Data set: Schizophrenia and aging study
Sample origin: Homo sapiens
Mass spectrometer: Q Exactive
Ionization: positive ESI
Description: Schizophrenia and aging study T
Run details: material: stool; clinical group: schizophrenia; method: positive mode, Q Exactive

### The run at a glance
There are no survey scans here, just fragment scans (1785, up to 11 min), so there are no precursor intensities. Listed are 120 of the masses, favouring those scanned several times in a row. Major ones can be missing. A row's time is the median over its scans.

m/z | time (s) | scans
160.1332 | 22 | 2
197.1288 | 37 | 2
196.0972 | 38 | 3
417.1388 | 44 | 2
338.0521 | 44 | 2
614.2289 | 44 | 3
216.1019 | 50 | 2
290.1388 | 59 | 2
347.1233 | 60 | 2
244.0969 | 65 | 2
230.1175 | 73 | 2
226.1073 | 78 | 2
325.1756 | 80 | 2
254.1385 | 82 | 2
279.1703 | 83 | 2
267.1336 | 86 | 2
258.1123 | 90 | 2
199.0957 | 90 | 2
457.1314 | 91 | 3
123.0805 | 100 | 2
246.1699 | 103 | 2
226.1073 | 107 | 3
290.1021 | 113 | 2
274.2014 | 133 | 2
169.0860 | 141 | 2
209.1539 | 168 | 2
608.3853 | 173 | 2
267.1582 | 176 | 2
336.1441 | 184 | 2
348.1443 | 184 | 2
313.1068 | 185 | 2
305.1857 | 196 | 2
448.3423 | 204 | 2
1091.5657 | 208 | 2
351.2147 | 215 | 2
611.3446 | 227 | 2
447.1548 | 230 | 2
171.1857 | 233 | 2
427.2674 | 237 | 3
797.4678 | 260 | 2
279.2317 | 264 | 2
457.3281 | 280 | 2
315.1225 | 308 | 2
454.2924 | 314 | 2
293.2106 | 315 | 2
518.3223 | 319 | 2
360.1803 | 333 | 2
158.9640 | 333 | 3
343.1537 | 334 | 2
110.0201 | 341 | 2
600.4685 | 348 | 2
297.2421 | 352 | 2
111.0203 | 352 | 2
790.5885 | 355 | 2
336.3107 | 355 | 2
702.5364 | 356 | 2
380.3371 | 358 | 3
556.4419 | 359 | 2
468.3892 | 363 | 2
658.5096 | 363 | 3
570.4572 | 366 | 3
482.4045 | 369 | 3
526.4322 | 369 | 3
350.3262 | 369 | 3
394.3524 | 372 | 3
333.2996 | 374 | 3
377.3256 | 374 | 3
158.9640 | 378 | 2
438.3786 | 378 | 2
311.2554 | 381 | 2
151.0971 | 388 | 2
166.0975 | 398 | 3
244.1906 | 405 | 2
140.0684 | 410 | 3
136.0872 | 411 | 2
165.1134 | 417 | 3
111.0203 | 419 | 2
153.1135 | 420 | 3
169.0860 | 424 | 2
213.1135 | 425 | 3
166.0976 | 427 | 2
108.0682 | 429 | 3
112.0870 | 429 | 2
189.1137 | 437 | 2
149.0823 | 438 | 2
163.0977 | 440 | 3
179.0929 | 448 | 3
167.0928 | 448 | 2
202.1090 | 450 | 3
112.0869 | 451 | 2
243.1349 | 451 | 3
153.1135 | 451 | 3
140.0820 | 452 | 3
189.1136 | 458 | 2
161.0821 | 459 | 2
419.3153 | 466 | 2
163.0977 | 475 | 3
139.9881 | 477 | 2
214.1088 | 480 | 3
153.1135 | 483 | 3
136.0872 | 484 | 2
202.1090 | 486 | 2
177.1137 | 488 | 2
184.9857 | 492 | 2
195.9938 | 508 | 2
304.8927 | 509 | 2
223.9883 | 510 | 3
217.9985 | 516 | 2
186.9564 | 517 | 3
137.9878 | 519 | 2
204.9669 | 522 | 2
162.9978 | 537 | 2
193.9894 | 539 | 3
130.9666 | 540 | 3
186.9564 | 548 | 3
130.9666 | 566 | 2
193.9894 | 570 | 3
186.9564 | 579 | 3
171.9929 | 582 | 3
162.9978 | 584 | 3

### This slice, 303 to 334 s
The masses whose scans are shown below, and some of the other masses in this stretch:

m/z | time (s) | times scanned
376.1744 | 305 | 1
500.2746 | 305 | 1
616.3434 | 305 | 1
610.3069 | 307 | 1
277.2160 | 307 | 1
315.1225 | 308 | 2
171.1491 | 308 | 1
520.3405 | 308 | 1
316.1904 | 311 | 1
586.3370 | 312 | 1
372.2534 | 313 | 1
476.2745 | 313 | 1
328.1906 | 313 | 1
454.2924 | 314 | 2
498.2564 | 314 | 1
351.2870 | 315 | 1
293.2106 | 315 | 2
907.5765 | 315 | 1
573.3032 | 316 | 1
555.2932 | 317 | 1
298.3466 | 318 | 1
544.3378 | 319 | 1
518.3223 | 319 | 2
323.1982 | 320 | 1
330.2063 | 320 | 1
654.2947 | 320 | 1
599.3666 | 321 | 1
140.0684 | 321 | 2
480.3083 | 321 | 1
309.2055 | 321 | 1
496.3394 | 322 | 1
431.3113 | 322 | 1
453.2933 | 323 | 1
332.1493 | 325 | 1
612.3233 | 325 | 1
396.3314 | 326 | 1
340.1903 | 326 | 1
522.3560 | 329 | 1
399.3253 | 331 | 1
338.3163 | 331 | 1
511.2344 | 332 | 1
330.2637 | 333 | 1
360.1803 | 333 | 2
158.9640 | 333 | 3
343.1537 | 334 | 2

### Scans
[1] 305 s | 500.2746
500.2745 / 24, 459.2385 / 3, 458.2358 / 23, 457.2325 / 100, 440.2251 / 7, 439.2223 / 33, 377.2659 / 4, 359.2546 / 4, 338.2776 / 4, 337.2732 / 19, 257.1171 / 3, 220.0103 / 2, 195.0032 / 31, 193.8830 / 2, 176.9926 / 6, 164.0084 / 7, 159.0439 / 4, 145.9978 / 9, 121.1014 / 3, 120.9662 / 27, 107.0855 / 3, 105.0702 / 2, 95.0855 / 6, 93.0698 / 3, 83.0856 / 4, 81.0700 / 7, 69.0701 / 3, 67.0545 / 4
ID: Fragments: 457.2325 C21H39NaO7P+, 439.2223 C21H37NaO6P+, 337.2732 C21H37O3+, 195.0032 C3H9NaO6P+. Tentatively the lipid LPE 18:2 (C23H44NO7P, [M+Na]+).

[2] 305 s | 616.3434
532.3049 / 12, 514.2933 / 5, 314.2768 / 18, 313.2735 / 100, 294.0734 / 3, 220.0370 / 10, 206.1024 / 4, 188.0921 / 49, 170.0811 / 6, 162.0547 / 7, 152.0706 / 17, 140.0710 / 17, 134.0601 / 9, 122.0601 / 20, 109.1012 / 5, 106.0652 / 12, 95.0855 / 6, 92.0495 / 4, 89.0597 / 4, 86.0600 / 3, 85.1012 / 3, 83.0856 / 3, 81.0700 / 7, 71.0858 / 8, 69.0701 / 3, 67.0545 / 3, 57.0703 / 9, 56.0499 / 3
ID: Fragment formulas: 313.2735 C19H37O3+, 188.0921 C8H14NO4+, 122.0601 C7H8NO+. Likely formula C27H54NO12P ([M+H]+, ion C27H55NO12P+).
Candidates for C27H54NO12P [M+H]+, with the chance of each: CCCCCCCCCCCCCCCC(=O)OCC(O)COP(=O)(O)OCCNCC1(O)OCC(O)C(O)C1O 24% | CCCCCCCCCCCCCCCC(=O)OC(CO)COP(=O)(O)OCCNCC1(O)OCC(O)C(O)C1O 9% | none of these 67%

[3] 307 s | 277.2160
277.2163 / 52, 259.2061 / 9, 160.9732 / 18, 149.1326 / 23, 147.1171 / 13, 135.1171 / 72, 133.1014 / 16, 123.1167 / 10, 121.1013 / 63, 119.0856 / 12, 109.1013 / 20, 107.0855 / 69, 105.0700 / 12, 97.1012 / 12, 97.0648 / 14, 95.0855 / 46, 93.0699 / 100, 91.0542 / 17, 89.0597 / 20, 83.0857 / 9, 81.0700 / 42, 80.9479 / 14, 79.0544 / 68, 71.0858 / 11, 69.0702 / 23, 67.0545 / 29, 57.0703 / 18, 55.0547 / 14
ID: Assigned product ions: 135.1171 C10H15+, 93.0699 C7H9+. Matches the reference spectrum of FA 18:3;O: C18H30O3, ion [M+H-H2O]+.

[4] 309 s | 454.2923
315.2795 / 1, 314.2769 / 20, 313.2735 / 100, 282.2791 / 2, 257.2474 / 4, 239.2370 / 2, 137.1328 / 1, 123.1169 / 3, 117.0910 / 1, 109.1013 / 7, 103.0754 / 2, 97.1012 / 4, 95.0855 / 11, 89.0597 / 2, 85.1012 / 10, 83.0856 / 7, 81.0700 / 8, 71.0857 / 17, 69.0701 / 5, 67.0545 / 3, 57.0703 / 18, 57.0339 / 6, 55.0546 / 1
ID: Assigned product ions: 313.2735 C19H37O3+, 71.0857 C5H11+, 57.0703 C4H9+. Level 3: LPE 16:0 | C21H44NO7P | [M+H]+. The spectrum gives chain length, not branching or attachment site.

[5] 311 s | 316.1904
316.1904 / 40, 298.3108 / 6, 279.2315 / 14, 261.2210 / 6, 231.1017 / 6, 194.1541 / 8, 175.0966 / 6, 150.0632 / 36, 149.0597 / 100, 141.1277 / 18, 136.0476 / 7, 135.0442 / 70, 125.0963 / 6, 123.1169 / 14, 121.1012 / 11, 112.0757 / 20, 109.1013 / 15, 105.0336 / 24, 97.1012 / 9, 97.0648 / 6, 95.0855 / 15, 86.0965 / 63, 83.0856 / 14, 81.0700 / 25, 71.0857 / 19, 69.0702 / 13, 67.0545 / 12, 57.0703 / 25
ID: Likely formula C19H25NO3 ([M+H]+, ion C19H26NO3+). Likely class: Benzodioxoles.
Candidates for C19H25NO3 [M+H]+, with the chance of each: piperettine, O=C(CCCCC=Cc1ccc2c(c1)OCO2)N1CCCCC1 18% | none of these 82%

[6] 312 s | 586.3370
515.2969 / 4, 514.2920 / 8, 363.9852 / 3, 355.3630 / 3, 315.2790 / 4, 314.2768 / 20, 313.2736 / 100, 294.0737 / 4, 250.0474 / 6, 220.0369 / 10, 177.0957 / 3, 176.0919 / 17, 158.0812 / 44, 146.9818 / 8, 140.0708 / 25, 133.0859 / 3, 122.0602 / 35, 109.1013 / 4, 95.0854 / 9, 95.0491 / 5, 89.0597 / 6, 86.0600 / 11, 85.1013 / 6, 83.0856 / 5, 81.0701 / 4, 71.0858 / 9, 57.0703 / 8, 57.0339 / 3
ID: Fragments: 313.2736 C19H37O3+, 158.0812 C7H12NO3+. Likely formula C26H52NO11P ([M+H]+, ion C26H53NO11P+).

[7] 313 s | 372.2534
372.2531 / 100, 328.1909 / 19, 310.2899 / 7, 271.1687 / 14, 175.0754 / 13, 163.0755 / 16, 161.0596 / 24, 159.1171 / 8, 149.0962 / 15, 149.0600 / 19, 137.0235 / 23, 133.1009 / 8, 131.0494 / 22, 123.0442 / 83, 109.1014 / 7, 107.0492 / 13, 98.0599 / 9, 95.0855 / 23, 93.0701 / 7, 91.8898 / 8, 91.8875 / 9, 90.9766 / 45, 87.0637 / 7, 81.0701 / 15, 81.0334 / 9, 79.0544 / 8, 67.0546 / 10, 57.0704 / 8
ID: Assigned product ions: 328.1909 C20H26NO3+, 161.0596 C10H9O2+, 137.0235 C7H5O3+, 131.0494 C9H7O+, 123.0442 C7H7O2+, 95.0855 C7H11+. Likely formula C23H33NO3 ([M+H]+, ion C23H34NO3+).
Candidates for C23H33NO3 [M+H]+, with the chance of each: CC(C)CNC(=O)C=CC=CCCCCCCC=Cc1ccc(O)c(O)c1 (in silico) 18% | CC(C)CNC(=O)C=CCCCCCCCC=Cc1ccc2c(c1)OCO2 3% | none of these 79%

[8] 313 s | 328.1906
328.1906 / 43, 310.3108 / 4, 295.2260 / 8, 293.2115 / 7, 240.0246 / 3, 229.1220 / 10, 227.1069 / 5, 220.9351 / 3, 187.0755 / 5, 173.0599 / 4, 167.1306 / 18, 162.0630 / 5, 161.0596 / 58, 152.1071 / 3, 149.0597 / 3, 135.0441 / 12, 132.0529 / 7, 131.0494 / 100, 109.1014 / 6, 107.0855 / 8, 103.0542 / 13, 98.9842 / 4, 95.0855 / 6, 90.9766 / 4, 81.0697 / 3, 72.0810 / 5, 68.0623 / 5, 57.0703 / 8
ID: Assigned ions: 161.0596 C10H9O2+, 131.0494 C9H7O+. Ion formula C20H26NO3+; adduct and structure open.

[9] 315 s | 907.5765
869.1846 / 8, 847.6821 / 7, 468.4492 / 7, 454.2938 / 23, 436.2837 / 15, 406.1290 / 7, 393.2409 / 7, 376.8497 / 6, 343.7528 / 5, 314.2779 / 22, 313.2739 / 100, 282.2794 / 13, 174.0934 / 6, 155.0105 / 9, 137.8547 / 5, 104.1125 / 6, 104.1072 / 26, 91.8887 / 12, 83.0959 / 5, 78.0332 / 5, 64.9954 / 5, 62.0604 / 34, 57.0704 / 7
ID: Appears at about the same time as scan 4, and together they fit one molecule, C21H44NO7P, as [M+H]+ there and [2M+H]+ here. That would make the ion C42H89N2O14P2+.

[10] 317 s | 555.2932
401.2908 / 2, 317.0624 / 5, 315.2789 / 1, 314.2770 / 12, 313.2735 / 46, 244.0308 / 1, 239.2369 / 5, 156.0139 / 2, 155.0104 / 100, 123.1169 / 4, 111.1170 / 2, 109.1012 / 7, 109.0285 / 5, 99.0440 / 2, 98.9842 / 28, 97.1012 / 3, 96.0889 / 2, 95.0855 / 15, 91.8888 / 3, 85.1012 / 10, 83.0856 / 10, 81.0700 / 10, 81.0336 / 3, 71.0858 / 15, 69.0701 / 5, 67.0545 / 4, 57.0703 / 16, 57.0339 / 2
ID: Probably LPI 16:0, C25H49O12P, as [M+H-H2O]+.

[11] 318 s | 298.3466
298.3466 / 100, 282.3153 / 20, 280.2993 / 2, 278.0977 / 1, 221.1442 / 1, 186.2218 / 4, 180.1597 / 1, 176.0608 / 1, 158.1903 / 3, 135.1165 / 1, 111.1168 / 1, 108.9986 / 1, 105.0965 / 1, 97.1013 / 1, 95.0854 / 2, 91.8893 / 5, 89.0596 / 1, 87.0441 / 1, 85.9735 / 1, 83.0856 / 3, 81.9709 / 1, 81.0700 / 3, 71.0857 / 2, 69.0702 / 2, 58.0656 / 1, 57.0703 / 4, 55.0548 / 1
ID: Assigned product ions: 282.3153 C19H40N+, 186.2218 C12H28N+, 57.0703 C4H9+. Ion formula C20H44N+; adduct and structure open.

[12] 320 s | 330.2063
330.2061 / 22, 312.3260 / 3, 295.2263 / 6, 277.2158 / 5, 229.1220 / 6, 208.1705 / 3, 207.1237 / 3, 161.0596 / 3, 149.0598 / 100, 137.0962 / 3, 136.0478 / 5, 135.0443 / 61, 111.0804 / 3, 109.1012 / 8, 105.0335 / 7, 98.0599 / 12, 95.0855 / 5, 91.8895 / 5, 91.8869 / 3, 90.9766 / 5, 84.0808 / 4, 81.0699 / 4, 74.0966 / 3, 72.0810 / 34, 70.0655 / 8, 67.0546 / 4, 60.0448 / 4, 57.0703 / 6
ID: Peaks explained: 149.0598 C9H9O2+, 135.0443 C8H7O2+, 109.1012 C8H13+, 98.0599 C5H8NO+, 72.0810 C4H10N+, 70.0655 C4H8N+. Likely formula C20H27NO3 ([M+H]+, ion C20H28NO3+). Likely class: Benzodioxoles.
Candidates for C20H27NO3 [M+H]+, with the chance of each: Piperamide-C9:1, O=C(CCCCCCC=Cc1ccc2c(c1)OCO2)N1CCCC1 30% | CC(C)CNC(=O)C=CCCCC=CCc1ccc2c(c1)OCO2 5% | none of these 65%

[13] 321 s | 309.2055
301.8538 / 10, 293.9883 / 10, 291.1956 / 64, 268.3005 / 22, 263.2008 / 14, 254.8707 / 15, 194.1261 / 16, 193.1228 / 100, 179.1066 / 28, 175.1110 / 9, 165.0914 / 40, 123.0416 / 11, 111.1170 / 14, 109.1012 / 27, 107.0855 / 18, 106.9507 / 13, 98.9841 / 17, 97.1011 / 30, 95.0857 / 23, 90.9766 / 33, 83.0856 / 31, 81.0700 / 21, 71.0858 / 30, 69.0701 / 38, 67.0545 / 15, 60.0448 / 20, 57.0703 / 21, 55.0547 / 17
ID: Peaks explained: 291.1956 C18H27O3+, 193.1228 C12H17O2+, 165.0914 C10H13O2+, 69.0701 C5H9+. Ion formula C18H29O4+; adduct and structure open.

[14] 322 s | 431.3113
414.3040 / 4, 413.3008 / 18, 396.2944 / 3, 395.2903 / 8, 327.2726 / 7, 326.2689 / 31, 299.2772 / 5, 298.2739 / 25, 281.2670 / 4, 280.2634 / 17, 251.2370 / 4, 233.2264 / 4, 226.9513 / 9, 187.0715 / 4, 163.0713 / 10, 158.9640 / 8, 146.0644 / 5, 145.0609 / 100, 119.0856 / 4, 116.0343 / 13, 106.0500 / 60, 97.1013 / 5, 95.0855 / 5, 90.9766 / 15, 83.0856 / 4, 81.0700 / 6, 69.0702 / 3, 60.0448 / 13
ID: Likely formula C22H42N2O6 ([M+H]+, ion C22H43N2O6+). Likely class: Carboxylic acids and derivatives.

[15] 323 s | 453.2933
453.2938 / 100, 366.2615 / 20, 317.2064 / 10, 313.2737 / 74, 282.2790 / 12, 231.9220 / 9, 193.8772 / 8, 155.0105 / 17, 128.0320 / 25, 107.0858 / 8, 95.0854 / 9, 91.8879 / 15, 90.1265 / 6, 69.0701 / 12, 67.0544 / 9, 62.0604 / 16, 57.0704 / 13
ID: Appears at about the same time as scan 14, and the two masses fit one molecule, C22H42N2O6, as [M+H]+ there and [M+Na]+ here. The ion is then C22H42N2NaO6+.

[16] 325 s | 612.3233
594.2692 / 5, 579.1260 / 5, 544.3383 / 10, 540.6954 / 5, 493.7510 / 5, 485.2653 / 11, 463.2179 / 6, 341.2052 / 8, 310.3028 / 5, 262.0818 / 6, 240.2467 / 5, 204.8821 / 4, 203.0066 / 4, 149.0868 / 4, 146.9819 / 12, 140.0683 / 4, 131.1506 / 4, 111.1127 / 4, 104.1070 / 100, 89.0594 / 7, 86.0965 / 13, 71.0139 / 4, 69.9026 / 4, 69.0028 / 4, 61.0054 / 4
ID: By mass alone: 104.1070 C5H14NO+, 89.0594 C4H9O2+, 86.0965 C5H12N+.

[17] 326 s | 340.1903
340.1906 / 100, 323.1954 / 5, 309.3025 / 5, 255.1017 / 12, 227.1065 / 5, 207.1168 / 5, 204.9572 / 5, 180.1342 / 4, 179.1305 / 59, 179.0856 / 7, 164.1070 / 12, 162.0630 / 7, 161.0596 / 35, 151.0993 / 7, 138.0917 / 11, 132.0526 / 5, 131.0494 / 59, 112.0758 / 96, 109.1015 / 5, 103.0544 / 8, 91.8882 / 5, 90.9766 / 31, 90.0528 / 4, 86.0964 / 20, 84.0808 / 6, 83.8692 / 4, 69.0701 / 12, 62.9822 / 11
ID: Assigned ions: 164.1070 C10H14NO+, 161.0596 C10H9O2+, 131.0494 C9H7O+, 112.0758 C6H10NO+, 86.0964 C5H12N+, 69.0701 C5H9+. Ion formula C21H26NO3+; adduct and structure open. Likely class: Benzodioxoles.

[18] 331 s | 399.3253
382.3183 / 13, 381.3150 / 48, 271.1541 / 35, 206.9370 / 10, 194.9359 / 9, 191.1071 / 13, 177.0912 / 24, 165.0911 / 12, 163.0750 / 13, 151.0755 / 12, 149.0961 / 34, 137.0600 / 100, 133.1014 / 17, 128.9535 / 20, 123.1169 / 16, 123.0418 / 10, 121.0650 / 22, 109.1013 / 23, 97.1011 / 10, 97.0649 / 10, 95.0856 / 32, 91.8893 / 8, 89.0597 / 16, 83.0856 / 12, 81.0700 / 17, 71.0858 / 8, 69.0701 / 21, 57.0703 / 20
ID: Losses from the precursor: H2O to 381.3150. Fragment formulas: 381.3150 C27H41O+, 177.0912 C11H13O2+, 149.0961 C10H13O+, 137.0600 C8H9O2+, 109.1013 C8H13+, 95.0856 C7H11+. Likely formula C27H42O2 ([M+H]+, ion C27H43O2+).
Candidates for C27H42O2 [M+H]+, with the chance of each: CC(C)=CCCC(C)=CCCC(C)CCCC1(C)CCc2cc(O)cc(C)c2O1 42% | none of these 58%

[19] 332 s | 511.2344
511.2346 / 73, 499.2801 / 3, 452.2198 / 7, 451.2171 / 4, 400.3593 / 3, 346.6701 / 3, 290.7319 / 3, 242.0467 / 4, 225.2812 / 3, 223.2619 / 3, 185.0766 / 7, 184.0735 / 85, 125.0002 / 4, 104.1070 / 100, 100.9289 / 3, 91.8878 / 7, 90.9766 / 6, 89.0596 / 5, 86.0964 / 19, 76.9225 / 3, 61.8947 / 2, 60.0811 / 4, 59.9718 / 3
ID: By mass alone: 104.1070 C5H14NO+, 89.0596 C4H9O2+, 86.0964 C5H12N+.

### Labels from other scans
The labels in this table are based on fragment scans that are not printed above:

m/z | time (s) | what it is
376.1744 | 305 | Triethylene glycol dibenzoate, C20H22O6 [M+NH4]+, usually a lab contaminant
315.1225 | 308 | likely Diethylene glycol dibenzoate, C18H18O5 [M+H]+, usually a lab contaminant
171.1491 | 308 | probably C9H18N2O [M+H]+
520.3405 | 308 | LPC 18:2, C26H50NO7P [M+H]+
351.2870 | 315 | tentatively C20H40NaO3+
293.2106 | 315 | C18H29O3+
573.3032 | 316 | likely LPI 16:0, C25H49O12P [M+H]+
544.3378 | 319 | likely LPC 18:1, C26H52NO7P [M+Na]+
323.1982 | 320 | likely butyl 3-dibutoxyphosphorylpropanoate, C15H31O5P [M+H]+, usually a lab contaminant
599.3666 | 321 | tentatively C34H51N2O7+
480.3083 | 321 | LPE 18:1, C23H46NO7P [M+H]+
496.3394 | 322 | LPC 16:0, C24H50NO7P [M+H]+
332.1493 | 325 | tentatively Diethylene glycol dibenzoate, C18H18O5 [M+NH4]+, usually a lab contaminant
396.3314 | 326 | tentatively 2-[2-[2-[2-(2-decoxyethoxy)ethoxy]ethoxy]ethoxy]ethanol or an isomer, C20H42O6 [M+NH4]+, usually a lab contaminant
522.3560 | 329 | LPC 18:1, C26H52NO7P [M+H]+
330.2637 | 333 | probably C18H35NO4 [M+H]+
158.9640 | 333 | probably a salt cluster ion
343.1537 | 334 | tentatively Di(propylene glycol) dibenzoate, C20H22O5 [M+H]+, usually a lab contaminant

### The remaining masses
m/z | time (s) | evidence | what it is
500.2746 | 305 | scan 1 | tentatively LPE 18:2, C23H44NO7P [M+Na]+
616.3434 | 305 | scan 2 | probably C27H54NO12P [M+H]+
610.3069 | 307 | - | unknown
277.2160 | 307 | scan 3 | putatively FA 18:3;O, C18H30O3 [M+H-H2O]+
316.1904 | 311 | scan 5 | probably C19H25NO3 [M+H]+
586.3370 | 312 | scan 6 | probably C26H52NO11P [M+H]+
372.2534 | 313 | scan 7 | probably C23H33NO3 [M+H]+
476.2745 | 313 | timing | probably [M+Na]+ of the molecule that gives 454.2924 (LPE 16:0)
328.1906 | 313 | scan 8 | C20H26NO3+
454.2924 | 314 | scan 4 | LPE 16:0, C21H44NO7P [M+H]+
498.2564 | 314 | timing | probably [M+2Na-H]+ of the molecule that gives 454.2924 (LPE 16:0)
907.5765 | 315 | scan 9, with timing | probably [2M+H]+ of the molecule that gives 454.2924 (LPE 16:0)
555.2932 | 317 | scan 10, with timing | probably [M+H-H2O]+ of the molecule that gives 573.3032 (likely LPI 16:0)
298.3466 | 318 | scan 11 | C20H44N+
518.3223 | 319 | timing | probably [M+Na]+ of the molecule that gives 496.3394 (LPC 16:0)
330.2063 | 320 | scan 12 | probably C20H27NO3 [M+H]+
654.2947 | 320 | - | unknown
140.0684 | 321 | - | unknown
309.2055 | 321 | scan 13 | C18H29O4+
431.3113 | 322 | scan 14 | probably C22H42N2O6 [M+H]+
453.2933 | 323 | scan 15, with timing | probably [M+Na]+ of the molecule that gives 431.3113 (C22H42N2O6)
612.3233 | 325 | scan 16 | unknown
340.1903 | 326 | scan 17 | C21H26NO3+
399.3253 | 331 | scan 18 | probably C27H42O2 [M+H]+
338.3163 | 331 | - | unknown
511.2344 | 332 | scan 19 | unknown
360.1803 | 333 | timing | probably [M+NH4]+ of the molecule that gives 343.1537 (tentatively Di(propylene glycol) dibenzoate), usually a lab contaminant

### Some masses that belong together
- At 314 s, 4 masses probably come from one molecule, LPE 16:0 (C21H44NO7P): 454.2924 [M+H]+, 476.2745 [M+Na]+, 498.2564 [M+2Na-H]+ and 907.5765 [2M+H]+.
- At 316 s, 2 masses probably come from one molecule, likely LPI 16:0 (C25H49O12P): 573.3032 [M+H]+ and 555.2932 [M+H-H2O]+.
- At 322 s, 2 masses probably come from one molecule, LPC 16:0 (C24H50NO7P): 496.3394 [M+H]+ and 518.3223 [M+Na]+.
- At 322 s, 2 masses probably come from one molecule, C22H42N2O6: 431.3113 [M+H]+ and 453.2933 [M+Na]+.
- At 334 s, 2 masses probably come from one molecule, tentatively Di(propylene glycol) dibenzoate (C20H22O5), usually a lab contaminant: 343.1537 [M+H]+ and 360.1803 [M+NH4]+.